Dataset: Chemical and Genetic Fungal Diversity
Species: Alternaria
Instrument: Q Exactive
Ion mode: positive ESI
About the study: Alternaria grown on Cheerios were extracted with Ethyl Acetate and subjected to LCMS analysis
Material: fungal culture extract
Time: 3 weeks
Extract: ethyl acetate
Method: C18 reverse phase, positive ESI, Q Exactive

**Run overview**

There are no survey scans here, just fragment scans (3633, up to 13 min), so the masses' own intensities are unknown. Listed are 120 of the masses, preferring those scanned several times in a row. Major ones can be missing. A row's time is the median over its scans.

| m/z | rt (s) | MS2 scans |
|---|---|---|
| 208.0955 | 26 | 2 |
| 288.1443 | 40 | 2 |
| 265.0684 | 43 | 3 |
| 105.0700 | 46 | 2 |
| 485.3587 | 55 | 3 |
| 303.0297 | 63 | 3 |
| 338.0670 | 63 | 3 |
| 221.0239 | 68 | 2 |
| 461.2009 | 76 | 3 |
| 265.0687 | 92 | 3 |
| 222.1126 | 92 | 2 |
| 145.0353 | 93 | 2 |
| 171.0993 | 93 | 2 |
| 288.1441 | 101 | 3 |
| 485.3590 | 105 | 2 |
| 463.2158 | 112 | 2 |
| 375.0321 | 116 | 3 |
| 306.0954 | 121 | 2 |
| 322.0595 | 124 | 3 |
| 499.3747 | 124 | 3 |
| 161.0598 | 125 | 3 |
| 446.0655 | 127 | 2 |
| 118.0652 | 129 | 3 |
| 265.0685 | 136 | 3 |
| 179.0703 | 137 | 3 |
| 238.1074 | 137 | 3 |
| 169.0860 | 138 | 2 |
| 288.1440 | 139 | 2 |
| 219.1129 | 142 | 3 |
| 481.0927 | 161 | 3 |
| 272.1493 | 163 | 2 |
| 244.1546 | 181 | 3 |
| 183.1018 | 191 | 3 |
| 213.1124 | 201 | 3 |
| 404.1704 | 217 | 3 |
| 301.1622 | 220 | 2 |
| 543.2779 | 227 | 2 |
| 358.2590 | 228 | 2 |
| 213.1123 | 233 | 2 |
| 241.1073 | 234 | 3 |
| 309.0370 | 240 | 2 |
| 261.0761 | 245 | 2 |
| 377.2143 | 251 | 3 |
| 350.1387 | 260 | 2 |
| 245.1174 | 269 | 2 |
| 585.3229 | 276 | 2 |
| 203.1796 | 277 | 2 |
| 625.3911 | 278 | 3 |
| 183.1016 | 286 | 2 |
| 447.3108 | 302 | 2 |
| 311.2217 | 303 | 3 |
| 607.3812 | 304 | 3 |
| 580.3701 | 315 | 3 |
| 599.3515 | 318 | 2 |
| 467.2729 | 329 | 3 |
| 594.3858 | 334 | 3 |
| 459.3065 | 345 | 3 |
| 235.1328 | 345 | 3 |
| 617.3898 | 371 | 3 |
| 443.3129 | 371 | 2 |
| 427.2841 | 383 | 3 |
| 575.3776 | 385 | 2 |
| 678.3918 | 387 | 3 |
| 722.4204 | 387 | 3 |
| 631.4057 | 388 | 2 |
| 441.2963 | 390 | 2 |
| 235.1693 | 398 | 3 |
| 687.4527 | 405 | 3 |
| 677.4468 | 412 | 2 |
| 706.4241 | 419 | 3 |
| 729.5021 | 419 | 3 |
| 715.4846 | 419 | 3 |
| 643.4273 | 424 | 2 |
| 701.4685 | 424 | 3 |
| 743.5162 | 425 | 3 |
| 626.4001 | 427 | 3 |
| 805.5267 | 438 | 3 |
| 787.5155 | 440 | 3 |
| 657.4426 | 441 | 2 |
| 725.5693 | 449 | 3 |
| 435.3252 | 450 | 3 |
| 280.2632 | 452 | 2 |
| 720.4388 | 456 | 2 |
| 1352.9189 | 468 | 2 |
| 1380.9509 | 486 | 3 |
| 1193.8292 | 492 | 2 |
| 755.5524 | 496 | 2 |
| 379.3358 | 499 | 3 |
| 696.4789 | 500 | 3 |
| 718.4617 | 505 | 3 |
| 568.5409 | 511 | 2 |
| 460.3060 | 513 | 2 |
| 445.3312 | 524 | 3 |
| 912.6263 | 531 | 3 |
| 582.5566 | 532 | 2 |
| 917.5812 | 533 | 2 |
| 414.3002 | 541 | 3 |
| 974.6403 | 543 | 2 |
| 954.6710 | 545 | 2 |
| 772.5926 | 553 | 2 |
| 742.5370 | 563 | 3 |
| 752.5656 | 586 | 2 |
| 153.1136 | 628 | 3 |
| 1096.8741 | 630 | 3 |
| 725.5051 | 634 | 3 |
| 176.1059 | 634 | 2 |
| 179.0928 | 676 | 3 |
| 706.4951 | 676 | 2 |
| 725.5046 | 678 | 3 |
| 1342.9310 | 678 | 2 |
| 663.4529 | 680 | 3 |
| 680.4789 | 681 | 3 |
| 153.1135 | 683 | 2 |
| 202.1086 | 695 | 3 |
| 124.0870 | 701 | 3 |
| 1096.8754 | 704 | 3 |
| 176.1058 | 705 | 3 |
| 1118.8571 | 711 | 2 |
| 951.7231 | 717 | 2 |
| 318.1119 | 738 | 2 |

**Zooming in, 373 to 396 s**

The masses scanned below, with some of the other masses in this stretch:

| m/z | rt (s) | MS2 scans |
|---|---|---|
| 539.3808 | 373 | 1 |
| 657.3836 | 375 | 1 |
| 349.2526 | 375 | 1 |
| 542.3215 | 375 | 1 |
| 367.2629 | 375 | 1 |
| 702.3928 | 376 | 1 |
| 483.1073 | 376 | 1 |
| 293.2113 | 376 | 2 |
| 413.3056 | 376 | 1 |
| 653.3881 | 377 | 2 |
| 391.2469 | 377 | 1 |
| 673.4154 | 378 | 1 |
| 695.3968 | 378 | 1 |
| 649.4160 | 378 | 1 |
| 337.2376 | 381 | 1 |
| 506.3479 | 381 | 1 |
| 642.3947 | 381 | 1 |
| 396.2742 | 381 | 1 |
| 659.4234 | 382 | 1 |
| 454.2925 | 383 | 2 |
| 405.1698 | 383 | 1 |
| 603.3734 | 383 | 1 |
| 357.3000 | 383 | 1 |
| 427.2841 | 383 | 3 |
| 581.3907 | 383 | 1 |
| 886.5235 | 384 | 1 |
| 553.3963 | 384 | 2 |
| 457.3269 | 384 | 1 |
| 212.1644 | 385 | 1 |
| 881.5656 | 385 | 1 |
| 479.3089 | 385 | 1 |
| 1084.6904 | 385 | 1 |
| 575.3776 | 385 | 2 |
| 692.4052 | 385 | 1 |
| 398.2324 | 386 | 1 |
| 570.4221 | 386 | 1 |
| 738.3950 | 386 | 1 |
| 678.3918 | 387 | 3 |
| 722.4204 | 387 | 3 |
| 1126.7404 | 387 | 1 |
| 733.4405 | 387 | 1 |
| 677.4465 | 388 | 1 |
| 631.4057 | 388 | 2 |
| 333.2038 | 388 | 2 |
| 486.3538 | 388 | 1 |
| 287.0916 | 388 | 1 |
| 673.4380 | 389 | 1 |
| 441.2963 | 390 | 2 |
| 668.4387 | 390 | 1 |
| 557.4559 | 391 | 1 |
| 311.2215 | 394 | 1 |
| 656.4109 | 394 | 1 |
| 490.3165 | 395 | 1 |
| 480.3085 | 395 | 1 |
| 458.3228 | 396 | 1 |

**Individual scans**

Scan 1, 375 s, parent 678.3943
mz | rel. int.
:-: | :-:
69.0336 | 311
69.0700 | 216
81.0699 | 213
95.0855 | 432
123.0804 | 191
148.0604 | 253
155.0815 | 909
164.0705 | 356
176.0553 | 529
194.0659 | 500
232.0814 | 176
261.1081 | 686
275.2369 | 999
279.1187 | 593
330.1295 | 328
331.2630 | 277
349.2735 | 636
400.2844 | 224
Candidate ion formulas, none certain: C33H57N3NaO10+, score 0.15. Low-mass fragments fit 155.0815 C7H11N2O2+, 123.0804 C8H11O+, 95.0855 C7H11+, 81.0699 C6H9+, 69.0700 C5H9+, 69.0336 C4H5O+.

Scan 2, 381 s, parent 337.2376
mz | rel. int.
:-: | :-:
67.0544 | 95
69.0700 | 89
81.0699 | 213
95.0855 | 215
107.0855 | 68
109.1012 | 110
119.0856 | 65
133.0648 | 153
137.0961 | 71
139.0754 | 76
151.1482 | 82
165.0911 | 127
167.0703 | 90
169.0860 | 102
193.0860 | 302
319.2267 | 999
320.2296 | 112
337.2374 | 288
Composition C20H33O4+; not identified further.
Peak assignments:
67.0544 C5H7+
69.0700 C5H9+
81.0699 C6H9+
95.0855 C7H11+
107.0855 C8H11+
109.1012 C8H13+
119.0856 C9H11+
133.0648 C9H9O+
137.0961 C9H13O+
139.0754 C8H11O2+
151.1482 C11H19+
165.0911 C10H13O2+
167.0703 C9H11O3+
169.0860 C9H13O3+
193.0860 C11H13O3+
319.2267 C20H31O3+ loss of H2O
337.2374 C20H33O4+ precursor

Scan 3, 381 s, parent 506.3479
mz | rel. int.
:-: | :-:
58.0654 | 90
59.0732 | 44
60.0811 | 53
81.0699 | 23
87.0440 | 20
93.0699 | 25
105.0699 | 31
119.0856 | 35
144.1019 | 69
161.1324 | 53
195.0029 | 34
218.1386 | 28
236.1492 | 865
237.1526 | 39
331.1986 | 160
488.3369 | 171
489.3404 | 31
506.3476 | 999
Fragments are those of a lyso-DGTS or lyso-DGTA betaine lipid. Mass fits LDGTS 19:5, C29H47NO6, as [M+H]+.
Peak assignments:
58.0654 C3H8N+
119.0856 C9H11+
144.1019 C7H14NO2+
161.1324 C12H17+
236.1492 C10H22NO5+
488.3369 C29H46NO5+ loss of H2O
506.3476 C29H48NO6+ precursor

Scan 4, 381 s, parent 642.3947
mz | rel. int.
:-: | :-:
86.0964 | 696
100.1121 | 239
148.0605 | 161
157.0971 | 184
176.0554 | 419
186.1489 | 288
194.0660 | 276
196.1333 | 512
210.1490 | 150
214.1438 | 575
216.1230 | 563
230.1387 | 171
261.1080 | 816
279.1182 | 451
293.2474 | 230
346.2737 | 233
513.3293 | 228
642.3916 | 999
Candidate ion formulas, none certain: C32H56N3O10+, score 0.14. Low-mass fragments fit 157.0971 C7H13N2O2+, 100.1121 C6H14N+, 86.0964 C5H12N+. Commonly read as 86.0964 (leucine or isoleucine immonium), though other structures fit.

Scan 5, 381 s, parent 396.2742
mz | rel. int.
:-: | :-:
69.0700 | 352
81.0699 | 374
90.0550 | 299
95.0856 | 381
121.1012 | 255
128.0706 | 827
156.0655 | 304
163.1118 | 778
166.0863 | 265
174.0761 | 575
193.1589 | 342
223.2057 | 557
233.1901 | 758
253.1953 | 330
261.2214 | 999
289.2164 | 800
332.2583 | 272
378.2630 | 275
Composition C22H38NO5+; not identified further.
Peak assignments:
69.0700 C5H9+
81.0699 C6H9+
90.0550 C3H8NO2+
95.0856 C7H11+
121.1012 C9H13+
128.0706 C6H10NO2+
156.0655 C7H10NO3+
163.1118 C11H15O+
166.0863 C9H12NO2+
174.0761 C7H12NO4+
193.1589 C13H21O+
223.2057 C15H27O+
233.1901 C16H25O+
253.1953 C19H25+
261.2214 C18H29O+
289.2164 C19H29O2+
332.2583 C21H34NO2+ loss of CH2O2 + H2O
378.2630 C22H36NO4+ loss of H2O

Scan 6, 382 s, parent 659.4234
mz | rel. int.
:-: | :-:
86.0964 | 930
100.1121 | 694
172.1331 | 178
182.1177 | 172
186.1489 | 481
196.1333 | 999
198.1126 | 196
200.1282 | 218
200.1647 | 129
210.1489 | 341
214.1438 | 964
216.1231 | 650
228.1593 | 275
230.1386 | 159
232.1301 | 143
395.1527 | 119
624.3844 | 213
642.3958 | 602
Ion C32H59N4O10+, likely [M+NH4]+ of C32H55N3O10; structure open. Class: Peptidomimetics.
Peak assignments:
86.0964 C5H12N+
100.1121 C6H14N+
172.1331 C9H18NO2+
182.1177 C10H16NO2+
186.1489 C10H20NO2+
196.1333 C11H18NO2+
198.1126 C10H16NO3+
200.1282 C10H18NO3+
200.1647 C11H22NO2+
210.1489 C12H20NO2+
214.1438 C11H20NO3+
216.1231 C10H18NO4+
228.1593 C12H22NO3+
230.1386 C11H20NO4+
232.1301 C9H18N3O4+
395.1527 C14H25N3O10+•
624.3844 C32H54N3O9+ loss of H2O + NH3
642.3958 C32H56N3O10+ loss of NH3

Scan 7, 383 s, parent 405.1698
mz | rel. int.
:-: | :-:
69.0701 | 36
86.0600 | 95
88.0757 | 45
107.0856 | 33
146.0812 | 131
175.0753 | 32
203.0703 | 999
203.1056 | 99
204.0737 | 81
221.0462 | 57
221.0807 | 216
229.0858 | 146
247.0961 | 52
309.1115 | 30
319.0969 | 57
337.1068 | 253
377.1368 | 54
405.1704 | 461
Composition C25H25O5+; not identified further.
Peak assignments:
203.0703 C12H11O3+
221.0807 C12H13O4+
229.0858 C14H13O3+
247.0961 C14H15O4+
319.0969 C20H15O4+ loss of C5H10O
337.1068 C20H17O5+ loss of C5H8
377.1368 C23H21O5+ loss of C2H4
405.1704 C25H25O5+ precursor

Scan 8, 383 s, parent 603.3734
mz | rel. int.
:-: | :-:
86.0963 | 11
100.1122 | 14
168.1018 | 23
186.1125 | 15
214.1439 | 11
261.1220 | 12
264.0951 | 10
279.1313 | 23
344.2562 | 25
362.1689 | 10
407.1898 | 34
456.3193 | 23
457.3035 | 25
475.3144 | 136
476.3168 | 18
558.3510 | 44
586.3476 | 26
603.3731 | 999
Ion C30H52N4NaO7+, likely [M+Na]+ of C30H52N4O7; structure open.
Peak assignments:
86.0963 C5H12N+
100.1122 C6H14N+
168.1018 C9H14NO2+
186.1125 C9H16NO3+
214.1439 C11H20NO3+
261.1220 C12H18N2NaO3+
264.0951 C10H15N3NaO4+
279.1313 C12H20N2NaO4+
344.2562 C20H35NNaO2+
362.1689 C16H25N3NaO5+
407.1898 C17H28N4NaO6+
456.3193 C25H43N3NaO3+
558.3510 C29H49N3NaO6+ loss of CH3NO
586.3476 C30H49N3NaO7+ loss of NH3
603.3731 C30H52N4NaO7+ precursor

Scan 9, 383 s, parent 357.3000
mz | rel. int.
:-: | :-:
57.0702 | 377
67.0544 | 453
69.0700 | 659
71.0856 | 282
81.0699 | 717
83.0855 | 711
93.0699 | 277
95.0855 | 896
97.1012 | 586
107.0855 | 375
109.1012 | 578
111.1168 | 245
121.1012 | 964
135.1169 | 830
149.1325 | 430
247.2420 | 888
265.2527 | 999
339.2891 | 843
Composition C21H41O4+; not identified further.
Peak assignments:
57.0702 C4H9+
67.0544 C5H7+
69.0700 C5H9+
71.0856 C5H11+
81.0699 C6H9+
83.0855 C6H11+
93.0699 C7H9+
95.0855 C7H11+
97.1012 C7H13+
107.0855 C8H11+
109.1012 C8H13+
111.1168 C8H15+
121.1012 C9H13+
135.1169 C10H15+
149.1325 C11H17+
247.2420 C18H31+
265.2527 C18H33O+ loss of C3H8O3
339.2891 C21H39O3+ loss of H2O

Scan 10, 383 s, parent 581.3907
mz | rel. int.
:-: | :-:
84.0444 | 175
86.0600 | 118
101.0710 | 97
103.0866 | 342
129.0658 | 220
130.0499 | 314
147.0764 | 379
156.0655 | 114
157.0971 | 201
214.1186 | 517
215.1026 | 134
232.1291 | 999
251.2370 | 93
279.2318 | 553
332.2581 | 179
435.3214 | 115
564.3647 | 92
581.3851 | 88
Appears at about the same time as scan 8, and the two masses fit one molecule, C30H52N4O7, as [M+Na]+ there and [M+H]+ here. So this ion is probably C30H53N4O7+.
Peak assignments:
84.0444 C4H6NO+
86.0600 C4H8NO+
101.0710 C4H9N2O+
103.0866 C4H11N2O+
129.0658 C5H9N2O2+
130.0499 C5H8NO3+
147.0764 C5H11N2O3+
156.0655 C7H10NO3+
157.0971 C7H13N2O2+
214.1186 C9H16N3O3+
215.1026 C9H15N2O4+
232.1291 C9H18N3O4+
251.2370 C17H31O+
279.2318 C18H31O2+
332.2581 C21H34NO2+
435.3214 C25H43N2O4+
564.3647 C30H50N3O7+ loss of NH3
581.3851 C30H53N4O7+ precursor

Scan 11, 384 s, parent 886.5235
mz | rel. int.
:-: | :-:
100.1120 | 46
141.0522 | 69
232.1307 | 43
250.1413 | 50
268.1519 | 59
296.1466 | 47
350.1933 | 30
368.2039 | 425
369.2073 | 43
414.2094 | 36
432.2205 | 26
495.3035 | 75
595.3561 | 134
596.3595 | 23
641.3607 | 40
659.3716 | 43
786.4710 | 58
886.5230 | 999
A weak lead: LPA 18:2, C21H39O7P, [2M+NH4]+. Another ion of the same compound would help confirm this.
Peak assignments:
100.1120 C6H14N+
786.4710 C37H74NO12P2+
886.5230 C42H82NO14P2+ precursor

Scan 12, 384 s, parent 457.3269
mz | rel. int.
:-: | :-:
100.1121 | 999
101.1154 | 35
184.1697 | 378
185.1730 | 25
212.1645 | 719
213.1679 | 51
Candidate ion formulas, none certain: C24H45N2O6+, score 0.75. Assuming C24H45N2O6+: peaks explained: 212.1645 C12H22NO2+, 184.1697 C11H22NO+, 100.1121 C6H14N+.

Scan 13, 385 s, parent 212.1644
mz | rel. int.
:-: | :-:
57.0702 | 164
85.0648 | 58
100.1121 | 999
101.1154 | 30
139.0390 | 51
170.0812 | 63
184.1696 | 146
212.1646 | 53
Ion C12H22NO2+, likely [M+H]+ of C12H21NO2; structure open.
Peak assignments:
57.0702 C4H9+
85.0648 C5H9O+
100.1121 C6H14N+
184.1696 C11H22NO+ loss of CO
212.1646 C12H22NO2+ precursor

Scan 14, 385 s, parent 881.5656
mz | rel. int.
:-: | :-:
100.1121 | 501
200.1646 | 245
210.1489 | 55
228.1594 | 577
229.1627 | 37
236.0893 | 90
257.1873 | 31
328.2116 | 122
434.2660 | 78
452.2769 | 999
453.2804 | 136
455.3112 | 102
Tentatively Antibiotic PF 1052, CCC(C)C1C(=O)C(=C(O)C2C3C(C)CC(C)CC3C=CC2C2(C)OC2C)C(=O)N1C or a related isomer (C26H39NO4, [2M+Na]+). Another ion of the same compound would help confirm this.
Peak assignments:
100.1121 C6H14N+
200.1646 C11H22NO2+
210.1489 C12H20NO2+
228.1594 C12H22NO3+
236.0893 C10H15NNaO4+
328.2116 C17H30NO5+
434.2660 C26H37NNaO3+
452.2769 C26H39NNaO4+

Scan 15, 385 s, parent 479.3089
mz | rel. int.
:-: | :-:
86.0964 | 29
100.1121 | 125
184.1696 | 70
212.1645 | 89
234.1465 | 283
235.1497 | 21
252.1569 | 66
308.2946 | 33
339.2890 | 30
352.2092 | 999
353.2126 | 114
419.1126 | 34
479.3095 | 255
Candidate ion formulas, none certain: C24H44N2NaO6+, score 0.14. Low-mass fragments fit 100.1121 C6H14N+.

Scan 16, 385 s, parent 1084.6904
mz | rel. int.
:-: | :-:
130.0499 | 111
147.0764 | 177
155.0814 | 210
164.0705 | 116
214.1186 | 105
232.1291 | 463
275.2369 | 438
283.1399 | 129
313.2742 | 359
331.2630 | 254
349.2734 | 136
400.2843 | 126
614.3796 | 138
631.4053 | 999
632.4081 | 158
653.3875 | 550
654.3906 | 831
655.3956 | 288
Low-mass fragments fit 155.0814 C7H11N2O2+, 147.0764 C5H11N2O3+, 130.0499 C5H8NO3+.

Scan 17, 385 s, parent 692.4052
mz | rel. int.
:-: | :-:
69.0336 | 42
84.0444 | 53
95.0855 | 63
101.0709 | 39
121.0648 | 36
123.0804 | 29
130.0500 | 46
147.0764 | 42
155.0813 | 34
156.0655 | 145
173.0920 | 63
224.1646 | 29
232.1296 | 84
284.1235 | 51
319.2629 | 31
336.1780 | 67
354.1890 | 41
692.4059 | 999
Low-mass fragments fit 173.0920 C7H13N2O3+, 156.0655 C7H10NO3+, 147.0764 C5H11N2O3+, 130.0500 C5H8NO3+, 123.0804 C8H11O+, 121.0648 C8H9O+, 101.0709 C4H9N2O+, 95.0855 C7H11+, 84.0444 C4H6NO+, 69.0336 C4H5O+. Commonly read as 84.0444 (glutamate or glutamine fragment), though other structures fit.

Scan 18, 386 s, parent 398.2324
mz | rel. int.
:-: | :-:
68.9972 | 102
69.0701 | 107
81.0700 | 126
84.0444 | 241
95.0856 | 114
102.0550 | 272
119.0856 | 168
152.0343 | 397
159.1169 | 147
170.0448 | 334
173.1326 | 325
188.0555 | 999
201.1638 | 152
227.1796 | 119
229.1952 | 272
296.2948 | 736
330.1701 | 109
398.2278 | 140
Ion C24H32NO4+, likely [M+H]+ of C24H31NO4; structure open.
Peak assignments:
68.9972 C3HO2+
69.0701 C5H9+
81.0700 C6H9+
84.0444 C4H6NO+
95.0856 C7H11+
102.0550 C4H8NO2+
119.0856 C9H11+
152.0343 C7H6NO3+
159.1169 C12H15+
170.0448 C7H8NO4+
173.1326 C13H17+
201.1638 C15H21+
227.1796 C17H23+
229.1952 C17H25+
330.1701 C19H24NO4+ loss of C5H8
Ranked candidates for C24H31NO4 [M+H]+:
0.15 Altercrasin E, CC=CC1C=C2C=CC3CC(C)CCC3C2(C)C(=O)C12C(=O)NC(C(C)O)C2=O
0.10 CC=CC=CC1C=CC2CC(C)C=CC2C1(C)C(O)=C1C(=O)NC(C(C)O)C1=O (in silico)
0.75 other

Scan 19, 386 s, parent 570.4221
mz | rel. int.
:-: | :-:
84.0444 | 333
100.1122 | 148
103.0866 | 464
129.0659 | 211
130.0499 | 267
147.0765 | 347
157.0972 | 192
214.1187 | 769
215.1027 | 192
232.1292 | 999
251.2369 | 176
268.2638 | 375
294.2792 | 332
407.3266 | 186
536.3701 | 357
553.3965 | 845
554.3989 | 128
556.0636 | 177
Ion C29H56N5O6+, likely [M+NH4]+ of C29H52N4O6; structure open. Class: Peptidomimetics.
Peak assignments:
84.0444 C4H6NO+
100.1122 C6H14N+
103.0866 C4H11N2O+
129.0659 C5H9N2O2+
130.0499 C5H8NO3+
147.0765 C5H11N2O3+
157.0972 C7H13N2O2+
214.1187 C9H16N3O3+
215.1027 C9H15N2O4+
232.1292 C9H18N3O4+
251.2369 C17H31O+
268.2638 C17H34NO+
294.2792 C19H36NO+
407.3266 C24H43N2O3+
553.3965 C29H53N4O6+ loss of NH3

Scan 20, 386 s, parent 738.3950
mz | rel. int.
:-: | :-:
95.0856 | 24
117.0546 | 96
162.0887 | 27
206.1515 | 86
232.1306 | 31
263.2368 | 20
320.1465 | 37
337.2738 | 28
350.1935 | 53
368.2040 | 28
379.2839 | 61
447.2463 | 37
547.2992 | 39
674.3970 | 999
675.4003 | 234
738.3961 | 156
Ion formula probably C35H61KN3O11+. Another ion of the same compound would help confirm this.

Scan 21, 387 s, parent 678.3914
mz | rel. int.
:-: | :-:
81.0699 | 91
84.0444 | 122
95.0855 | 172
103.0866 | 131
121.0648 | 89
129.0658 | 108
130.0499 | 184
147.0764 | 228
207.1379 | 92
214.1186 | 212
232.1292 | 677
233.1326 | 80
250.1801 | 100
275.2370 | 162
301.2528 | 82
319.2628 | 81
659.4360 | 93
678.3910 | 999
Ion formula probably C33H57N3NaO10+. Another ion of the same compound would help confirm this.
Peak assignments:
81.0699 C6H9+
84.0444 C4H6NO+
95.0855 C7H11+
103.0866 C4H11N2O+
121.0648 C8H9O+
129.0658 C5H9N2O2+
130.0499 C5H8NO3+
147.0764 C5H11N2O3+
207.1379 C13H19O2+
214.1186 C9H16N3O3+
232.1292 C9H18N3O4+
250.1801 C15H24NO2+
275.2370 C19H31O+
301.2528 C21H33O+
319.2628 C21H35O2+
678.3910 C33H57N3NaO10+ precursor

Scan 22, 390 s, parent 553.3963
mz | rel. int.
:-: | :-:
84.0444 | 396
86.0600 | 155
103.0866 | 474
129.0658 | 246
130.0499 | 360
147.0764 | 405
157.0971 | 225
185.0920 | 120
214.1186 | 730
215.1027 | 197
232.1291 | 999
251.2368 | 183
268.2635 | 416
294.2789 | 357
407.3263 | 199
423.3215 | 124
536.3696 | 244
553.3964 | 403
Comes out with scan 19, and together they fit one molecule, C29H52N4O6, as [M+NH4]+ there and [M+H]+ here. That would make the ion C29H53N4O6+.
Peak assignments:
84.0444 C4H6NO+
86.0600 C4H8NO+
103.0866 C4H11N2O+
129.0658 C5H9N2O2+
130.0499 C5H8NO3+
147.0764 C5H11N2O3+
157.0971 C7H13N2O2+
185.0920 C8H13N2O3+
214.1186 C9H16N3O3+
215.1027 C9H15N2O4+
232.1291 C9H18N3O4+
251.2368 C17H31O+
268.2635 C17H34NO+
294.2789 C19H36NO+
407.3263 C24H43N2O3+
423.3215 C24H43N2O4+
536.3696 C29H50N3O6+ loss of NH3
553.3964 C29H53N4O6+ precursor

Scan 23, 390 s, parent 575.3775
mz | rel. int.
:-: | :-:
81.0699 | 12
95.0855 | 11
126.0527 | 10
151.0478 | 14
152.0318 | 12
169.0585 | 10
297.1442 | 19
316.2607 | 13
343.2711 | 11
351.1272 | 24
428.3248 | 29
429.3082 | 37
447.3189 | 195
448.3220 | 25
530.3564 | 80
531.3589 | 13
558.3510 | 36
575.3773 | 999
Appears at about the same time as scan 19, and together they fit one molecule, C29H52N4O6, as [M+NH4]+ there and [M+Na]+ here. So this ion is probably C29H52N4NaO6+.
Peak assignments:
81.0699 C6H9+
95.0855 C7H11+
126.0527 C4H9NNaO2+
151.0478 C5H8N2NaO2+
152.0318 C5H7NNaO3+
169.0585 C5H10N2NaO3+
297.1442 C14H21N2O5+
351.1272 C13H20N4NaO6+
428.3248 C24H43N3NaO2+
530.3564 C28H49N3NaO5+ loss of CH3NO
558.3510 C29H49N3NaO6+ loss of NH3
575.3773 C29H52N4NaO6+ precursor

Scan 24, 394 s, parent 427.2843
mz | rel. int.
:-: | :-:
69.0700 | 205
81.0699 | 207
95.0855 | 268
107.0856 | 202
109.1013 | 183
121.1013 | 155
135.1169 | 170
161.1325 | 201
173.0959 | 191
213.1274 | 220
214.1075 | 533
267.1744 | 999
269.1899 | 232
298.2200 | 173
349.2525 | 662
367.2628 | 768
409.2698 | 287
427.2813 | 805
Candidate ion formulas, none certain: C27H39O4+, score 0.90. Assuming C27H39O4+: assigned product ions: 367.2628 C25H35O2+, 349.2525 C25H33O+, 269.1899 C19H25O+, 267.1744 C19H23O+, 213.1274 C15H17O+, 173.0959 C12H13O+, 161.1325 C12H17+, 135.1169 C10H15+, 121.1013 C9H13+, 109.1013 C8H13+, 107.0856 C8H11+, 95.0855 C7H11+, 81.0699 C6H9+, 69.0700 C5H9+. Precursor loses C2H4O2 to 367.2628.

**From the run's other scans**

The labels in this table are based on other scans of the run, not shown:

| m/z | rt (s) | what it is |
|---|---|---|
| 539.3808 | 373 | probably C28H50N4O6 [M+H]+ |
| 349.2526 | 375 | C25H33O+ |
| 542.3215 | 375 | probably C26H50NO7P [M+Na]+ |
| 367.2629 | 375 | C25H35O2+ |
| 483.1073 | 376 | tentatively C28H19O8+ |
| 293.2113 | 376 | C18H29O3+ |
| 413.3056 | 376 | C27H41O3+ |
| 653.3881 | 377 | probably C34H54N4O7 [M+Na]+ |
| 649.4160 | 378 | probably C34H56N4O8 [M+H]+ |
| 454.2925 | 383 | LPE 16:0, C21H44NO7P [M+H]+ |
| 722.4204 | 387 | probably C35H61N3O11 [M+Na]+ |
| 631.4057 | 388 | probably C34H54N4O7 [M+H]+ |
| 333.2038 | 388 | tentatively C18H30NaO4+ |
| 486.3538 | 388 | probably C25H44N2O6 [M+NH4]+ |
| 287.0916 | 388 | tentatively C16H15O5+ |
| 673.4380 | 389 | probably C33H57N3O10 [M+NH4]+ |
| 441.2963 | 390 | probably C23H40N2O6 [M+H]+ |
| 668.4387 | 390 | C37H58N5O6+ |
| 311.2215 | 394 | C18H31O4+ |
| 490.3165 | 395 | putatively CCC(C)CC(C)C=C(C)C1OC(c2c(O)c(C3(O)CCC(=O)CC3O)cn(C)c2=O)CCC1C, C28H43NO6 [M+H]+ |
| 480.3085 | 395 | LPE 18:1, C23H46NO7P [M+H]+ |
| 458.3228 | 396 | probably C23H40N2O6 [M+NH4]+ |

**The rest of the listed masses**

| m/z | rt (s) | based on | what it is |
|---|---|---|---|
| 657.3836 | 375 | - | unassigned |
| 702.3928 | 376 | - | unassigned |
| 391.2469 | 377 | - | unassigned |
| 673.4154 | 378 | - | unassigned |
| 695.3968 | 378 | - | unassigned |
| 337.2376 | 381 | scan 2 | C20H33O4+ |
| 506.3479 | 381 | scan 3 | LDGTS 19:5, C29H47NO6 [M+H]+ |
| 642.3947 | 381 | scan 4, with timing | probably [M+H]+ of the molecule that gives 659.4234 (C32H55N3O10) |
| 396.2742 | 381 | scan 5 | C22H38NO5+ |
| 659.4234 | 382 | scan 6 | probably C32H55N3O10 [M+NH4]+ |
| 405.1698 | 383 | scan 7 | C25H25O5+ |
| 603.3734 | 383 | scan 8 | probably C30H52N4O7 [M+Na]+ |
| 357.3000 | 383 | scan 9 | C21H41O4+ |
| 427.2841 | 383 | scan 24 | unassigned |
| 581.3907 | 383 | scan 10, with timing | probably [M+H]+ of the molecule that gives 603.3734 (C30H52N4O7) |
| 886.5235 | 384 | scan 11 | tentatively LPA 18:2, C21H39O7P [2M+NH4]+ |
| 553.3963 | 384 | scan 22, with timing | probably [M+H]+ of the molecule that gives 570.4221 (C29H52N4O6) |
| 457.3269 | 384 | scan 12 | unassigned |
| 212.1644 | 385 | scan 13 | probably C12H21NO2 [M+H]+ |
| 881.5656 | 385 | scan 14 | tentatively Antibiotic PF 1052 or an isomer, C26H39NO4 [2M+Na]+ |
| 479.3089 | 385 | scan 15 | unassigned |
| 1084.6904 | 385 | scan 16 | unassigned |
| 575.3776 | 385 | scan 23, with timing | probably [M+Na]+ of the molecule that gives 570.4221 (C29H52N4O6) |
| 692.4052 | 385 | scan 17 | unassigned |
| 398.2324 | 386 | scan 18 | probably C24H31NO4 [M+H]+ |
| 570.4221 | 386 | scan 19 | probably C29H52N4O6 [M+NH4]+ |
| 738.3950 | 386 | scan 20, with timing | probably [M+K]+ of the molecule that gives 722.4204 (C35H61N3O11) |
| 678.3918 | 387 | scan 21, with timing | probably [M+Na]+ of the molecule that gives 673.4380 (C33H57N3O10) |
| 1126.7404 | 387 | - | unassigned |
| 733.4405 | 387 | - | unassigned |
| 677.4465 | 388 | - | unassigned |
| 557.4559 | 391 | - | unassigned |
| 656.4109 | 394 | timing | probably [M+H]+ of the molecule that gives 673.4380 (C33H57N3O10) |

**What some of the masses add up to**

- At 382 s, 2 masses probably come from one molecule, C32H55N3O10: 659.4234 [M+NH4]+ and 642.3947 [M+H]+.
- At 383 s, 2 masses probably come from one molecule, C30H52N4O7: 603.3734 [M+Na]+ and 581.3907 [M+H]+.
- At 386 s, 3 masses probably come from one molecule, C29H52N4O6: 570.4221 [M+NH4]+, 553.3963 [M+H]+ and 575.3776 [M+Na]+.
- At 387 s, 2 masses probably come from one molecule, C35H61N3O11: 722.4204 [M+Na]+ and 738.3950 [M+K]+.
- At 389 s, 3 masses probably come from one molecule, C33H57N3O10: 673.4380 [M+NH4]+, 656.4109 [M+H]+ and 678.3918 [M+Na]+.